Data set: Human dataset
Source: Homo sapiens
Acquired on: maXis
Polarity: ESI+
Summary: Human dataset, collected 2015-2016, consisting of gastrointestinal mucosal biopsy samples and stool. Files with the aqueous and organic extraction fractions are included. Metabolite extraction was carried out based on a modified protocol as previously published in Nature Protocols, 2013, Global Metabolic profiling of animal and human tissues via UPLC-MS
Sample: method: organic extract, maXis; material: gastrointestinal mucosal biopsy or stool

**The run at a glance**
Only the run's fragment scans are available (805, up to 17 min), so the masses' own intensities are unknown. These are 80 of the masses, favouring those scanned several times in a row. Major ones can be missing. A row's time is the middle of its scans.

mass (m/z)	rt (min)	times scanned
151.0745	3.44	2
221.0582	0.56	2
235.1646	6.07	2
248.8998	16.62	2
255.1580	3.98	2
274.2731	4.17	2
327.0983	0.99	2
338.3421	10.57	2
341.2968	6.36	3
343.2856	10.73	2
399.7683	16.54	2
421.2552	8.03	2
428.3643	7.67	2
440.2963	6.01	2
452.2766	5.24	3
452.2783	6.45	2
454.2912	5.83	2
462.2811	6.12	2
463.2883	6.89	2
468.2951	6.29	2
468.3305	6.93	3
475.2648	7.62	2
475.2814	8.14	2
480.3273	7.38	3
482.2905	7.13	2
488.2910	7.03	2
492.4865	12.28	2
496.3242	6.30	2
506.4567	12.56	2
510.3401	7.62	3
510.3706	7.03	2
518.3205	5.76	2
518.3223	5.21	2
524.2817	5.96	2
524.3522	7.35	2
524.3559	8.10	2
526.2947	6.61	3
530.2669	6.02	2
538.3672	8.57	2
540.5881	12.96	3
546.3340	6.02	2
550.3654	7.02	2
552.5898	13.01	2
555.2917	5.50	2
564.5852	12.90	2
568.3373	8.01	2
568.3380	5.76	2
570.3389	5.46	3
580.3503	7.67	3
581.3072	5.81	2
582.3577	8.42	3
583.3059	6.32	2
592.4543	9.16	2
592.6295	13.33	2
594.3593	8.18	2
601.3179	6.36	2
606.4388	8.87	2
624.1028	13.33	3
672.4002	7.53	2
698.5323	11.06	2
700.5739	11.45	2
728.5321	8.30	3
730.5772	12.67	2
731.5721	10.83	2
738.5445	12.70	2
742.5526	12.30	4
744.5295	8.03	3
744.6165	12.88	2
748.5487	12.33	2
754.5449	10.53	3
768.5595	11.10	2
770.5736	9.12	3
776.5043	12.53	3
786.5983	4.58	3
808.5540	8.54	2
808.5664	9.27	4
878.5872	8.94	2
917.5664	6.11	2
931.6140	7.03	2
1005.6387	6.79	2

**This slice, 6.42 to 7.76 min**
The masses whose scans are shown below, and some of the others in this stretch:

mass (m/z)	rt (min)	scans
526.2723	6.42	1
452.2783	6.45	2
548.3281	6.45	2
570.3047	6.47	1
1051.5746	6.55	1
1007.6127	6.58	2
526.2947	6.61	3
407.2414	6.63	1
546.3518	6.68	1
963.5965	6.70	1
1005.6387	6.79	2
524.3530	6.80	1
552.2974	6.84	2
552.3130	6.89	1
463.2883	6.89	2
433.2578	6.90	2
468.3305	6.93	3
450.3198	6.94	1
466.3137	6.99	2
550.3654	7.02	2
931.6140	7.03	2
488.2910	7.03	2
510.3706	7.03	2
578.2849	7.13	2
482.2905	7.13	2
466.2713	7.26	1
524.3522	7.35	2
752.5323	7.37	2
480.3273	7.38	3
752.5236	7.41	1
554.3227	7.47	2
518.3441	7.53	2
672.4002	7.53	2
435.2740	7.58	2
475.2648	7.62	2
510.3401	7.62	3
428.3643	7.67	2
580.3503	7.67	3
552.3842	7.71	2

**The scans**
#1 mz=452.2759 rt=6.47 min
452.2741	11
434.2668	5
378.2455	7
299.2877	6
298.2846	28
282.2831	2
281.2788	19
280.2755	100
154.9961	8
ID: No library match. Ranked ion formulas (unconfirmed): C21H43NO7P+, score 0.82; C20H42N3O6S+, score 0.09. Top candidate: [M+H]+ of C21H42NO7P.

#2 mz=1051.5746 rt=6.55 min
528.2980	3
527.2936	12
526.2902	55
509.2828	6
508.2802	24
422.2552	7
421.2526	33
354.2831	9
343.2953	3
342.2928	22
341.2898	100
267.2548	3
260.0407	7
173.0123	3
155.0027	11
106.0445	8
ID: A weak lead: LPE 22:6, C27H44NO7P, [2M+H]+. This ion alone may not settle the call.
Peak assignments:
- 260.0407: C9H10NO8+

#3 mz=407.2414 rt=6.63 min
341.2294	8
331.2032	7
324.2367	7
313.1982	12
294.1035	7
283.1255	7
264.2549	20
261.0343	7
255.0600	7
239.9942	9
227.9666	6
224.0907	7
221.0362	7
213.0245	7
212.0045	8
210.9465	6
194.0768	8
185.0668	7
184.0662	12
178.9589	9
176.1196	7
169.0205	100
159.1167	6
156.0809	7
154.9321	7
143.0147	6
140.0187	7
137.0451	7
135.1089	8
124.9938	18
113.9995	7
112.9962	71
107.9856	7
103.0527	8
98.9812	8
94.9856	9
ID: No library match. Formula: undetermined. Low-mass fragments fit 159.1167 C12H15+, 156.0809 C11H10N+.

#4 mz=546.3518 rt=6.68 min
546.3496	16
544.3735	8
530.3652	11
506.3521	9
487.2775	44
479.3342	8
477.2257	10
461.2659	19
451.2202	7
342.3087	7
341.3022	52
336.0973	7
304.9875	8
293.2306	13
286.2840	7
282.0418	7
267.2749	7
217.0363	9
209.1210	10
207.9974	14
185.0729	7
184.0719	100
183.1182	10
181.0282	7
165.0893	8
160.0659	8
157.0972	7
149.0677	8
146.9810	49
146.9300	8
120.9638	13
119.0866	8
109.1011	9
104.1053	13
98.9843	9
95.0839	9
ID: Ion formula probably C26H54NNaO7P+. Class: Glycerophospholipids.
Peak assignments:
- 546.3496: C26H54NNaO7P+ (precursor)
- 487.2775: C23H45NaO7P+ loss of C3H9N
- 341.3022: C21H41O3+
- 207.9974: C3H8NNaO6P+
- 146.9810: C2H5NaO4P+
- 109.1011: C8H13+

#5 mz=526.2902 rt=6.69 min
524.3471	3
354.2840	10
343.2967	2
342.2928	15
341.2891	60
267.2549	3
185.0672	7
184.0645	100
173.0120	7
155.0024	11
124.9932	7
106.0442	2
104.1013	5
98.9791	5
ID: Elutes with scan 2, and the two masses fit one molecule, C27H44NO7P, as [2M+H]+ there and [M+H]+ here. A weak lead: LPE 22:6, C27H44NO7P, [M+H]+. A better scan would help confirm this.

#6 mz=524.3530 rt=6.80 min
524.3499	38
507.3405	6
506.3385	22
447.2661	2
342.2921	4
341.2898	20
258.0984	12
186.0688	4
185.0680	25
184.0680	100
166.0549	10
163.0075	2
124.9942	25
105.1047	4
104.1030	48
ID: Ion formula probably C27H51NNaO7+. This ion alone may not settle the call. Some main peaks are unassigned, so the spectrum may be mixed.

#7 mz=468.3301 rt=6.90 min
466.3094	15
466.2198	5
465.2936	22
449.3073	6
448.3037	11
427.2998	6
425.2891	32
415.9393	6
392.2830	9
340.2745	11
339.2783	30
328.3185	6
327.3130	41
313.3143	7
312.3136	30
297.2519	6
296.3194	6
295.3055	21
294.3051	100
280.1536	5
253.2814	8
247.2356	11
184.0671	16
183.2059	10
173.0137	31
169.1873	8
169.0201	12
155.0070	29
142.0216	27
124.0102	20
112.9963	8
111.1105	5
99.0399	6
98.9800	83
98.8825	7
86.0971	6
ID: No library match. Formula: undetermined. Neutral losses: C2H8NO4P to 327.3130. Low-mass fragments fit 86.0971 C5H12N+.

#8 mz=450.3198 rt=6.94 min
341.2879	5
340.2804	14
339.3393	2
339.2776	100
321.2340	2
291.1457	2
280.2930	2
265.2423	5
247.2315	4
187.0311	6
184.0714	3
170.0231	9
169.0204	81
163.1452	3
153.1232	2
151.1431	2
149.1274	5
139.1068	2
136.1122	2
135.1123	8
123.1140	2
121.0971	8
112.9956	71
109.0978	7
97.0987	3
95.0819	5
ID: Composition C26H44NO5+; not identified further. A better scan would help confirm this. Some main peaks are unassigned, so the spectrum may be mixed.

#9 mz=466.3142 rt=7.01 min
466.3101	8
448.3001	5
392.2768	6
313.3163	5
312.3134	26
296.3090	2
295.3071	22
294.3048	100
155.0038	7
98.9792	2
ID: Ion formula probably C26H44NO6+. May be an in-source fragment. Some main peaks are unassigned, so the spectrum may be mixed.

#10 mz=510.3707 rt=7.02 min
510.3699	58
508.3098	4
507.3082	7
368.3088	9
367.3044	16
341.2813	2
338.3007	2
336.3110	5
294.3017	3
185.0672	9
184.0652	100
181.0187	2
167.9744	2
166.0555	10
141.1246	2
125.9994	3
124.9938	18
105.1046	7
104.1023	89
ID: Ion formula probably C26H57NO4PS+.

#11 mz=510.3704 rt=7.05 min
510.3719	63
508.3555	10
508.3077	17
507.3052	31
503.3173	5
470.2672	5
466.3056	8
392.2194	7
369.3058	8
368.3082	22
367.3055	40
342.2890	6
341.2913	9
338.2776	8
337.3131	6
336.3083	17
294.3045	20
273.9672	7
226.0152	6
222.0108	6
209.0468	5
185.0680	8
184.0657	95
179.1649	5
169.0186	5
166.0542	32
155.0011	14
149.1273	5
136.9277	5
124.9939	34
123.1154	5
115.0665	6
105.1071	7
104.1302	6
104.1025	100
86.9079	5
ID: Ion formula probably C26H57NO4PS+.

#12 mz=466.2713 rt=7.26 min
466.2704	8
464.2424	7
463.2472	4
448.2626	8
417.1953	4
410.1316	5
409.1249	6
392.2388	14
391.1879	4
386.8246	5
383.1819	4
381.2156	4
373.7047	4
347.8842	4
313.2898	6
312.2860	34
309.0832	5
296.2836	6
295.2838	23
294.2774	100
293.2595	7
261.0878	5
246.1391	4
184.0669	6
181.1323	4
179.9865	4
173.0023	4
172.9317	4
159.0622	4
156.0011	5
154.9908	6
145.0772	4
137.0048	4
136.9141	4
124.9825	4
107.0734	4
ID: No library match. Ranked ion formulas (unconfirmed): C24H40N3O4S+, score 0.24.

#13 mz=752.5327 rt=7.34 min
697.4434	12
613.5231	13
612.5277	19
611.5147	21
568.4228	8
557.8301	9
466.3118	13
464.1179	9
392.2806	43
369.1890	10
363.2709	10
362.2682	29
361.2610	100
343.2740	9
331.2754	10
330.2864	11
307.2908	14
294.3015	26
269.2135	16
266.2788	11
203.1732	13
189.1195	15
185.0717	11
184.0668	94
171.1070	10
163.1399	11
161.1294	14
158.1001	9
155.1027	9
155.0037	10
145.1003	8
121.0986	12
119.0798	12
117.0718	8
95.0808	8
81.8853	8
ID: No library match. Formula: undetermined. Neutral losses: C2H8NO4P to 611.5147. Low-mass fragments fit 119.0798 C4H11N2O2+.

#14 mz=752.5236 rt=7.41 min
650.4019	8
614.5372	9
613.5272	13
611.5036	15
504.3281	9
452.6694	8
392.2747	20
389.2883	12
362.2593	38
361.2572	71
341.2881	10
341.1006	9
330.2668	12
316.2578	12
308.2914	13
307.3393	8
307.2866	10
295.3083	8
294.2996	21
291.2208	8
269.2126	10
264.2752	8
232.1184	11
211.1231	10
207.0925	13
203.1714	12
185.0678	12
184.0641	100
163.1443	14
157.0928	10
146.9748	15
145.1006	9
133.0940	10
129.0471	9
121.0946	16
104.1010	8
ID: Ion formula probably C42H75NO8P+.
Peak assignments:
- 611.5036: C40H67O4+
- 308.2914: C20H38NO+
- 232.1184: C10H18NO5+
- 145.1006: C11H13+

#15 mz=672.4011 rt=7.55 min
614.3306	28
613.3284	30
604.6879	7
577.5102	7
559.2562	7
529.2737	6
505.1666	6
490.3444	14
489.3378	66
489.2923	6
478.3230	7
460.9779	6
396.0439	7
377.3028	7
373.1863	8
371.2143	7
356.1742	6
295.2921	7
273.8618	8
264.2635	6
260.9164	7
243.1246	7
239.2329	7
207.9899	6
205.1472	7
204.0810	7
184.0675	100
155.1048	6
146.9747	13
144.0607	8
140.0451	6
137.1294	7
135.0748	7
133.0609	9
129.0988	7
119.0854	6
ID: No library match. Formula: undetermined. Neutral losses: C3H9N to 613.3284. Low-mass fragments fit 119.0854 C9H11+.

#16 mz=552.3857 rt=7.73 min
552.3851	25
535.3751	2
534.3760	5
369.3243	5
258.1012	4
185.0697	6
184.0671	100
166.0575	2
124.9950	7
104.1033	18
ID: C30H49F3N5O+ fits the precursor's mass; [M+H]+ of C30H48F3N5O. Structure not assigned.
Peak assignments:
- 552.3851: C30H49F3N5O+ (precursor)
- 534.3760: C30H47F3N5+ loss of H2O
- 124.9950: C2F3N2O+

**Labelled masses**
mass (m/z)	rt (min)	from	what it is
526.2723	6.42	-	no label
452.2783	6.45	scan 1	no label
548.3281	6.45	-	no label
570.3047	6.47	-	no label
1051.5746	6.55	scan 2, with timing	probably [2M+H]+ of the molecule that gives 526.2947 (tentatively LPE 22:6)
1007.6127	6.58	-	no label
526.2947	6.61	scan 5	tentatively LPE 22:6, C27H44NO7P [M+H]+
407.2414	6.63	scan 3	no label
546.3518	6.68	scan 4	tentatively C26H54NNaO7P+
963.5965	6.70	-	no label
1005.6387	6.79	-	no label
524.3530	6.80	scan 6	tentatively C27H51NNaO7+ (the spectrum may be mixed)
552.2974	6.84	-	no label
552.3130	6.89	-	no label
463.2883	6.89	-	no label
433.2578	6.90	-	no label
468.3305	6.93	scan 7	no label
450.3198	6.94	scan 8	probably C26H44NO5+ (the spectrum may be mixed)
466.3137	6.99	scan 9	tentatively C26H44NO6+ (the spectrum may be mixed)
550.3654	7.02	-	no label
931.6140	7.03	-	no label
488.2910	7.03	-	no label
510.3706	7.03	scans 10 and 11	tentatively C26H57NO4PS+
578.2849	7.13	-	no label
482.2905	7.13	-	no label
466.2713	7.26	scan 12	no label
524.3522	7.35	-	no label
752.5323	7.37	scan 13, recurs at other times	no label (perhaps background, or a peak's tail)
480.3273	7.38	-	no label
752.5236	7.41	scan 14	tentatively C42H75NO8P+
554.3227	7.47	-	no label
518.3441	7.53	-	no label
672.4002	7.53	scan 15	no label
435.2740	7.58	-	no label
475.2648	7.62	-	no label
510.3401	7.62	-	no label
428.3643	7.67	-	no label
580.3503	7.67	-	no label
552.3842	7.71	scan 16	probably C30H48F3N5O [M+H]+

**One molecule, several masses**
- At 6.61 min, 2 masses probably come from one molecule, tentatively LPE 22:6 (C27H44NO7P): 526.2947 [M+H]+ and 1051.5746 [2M+H]+.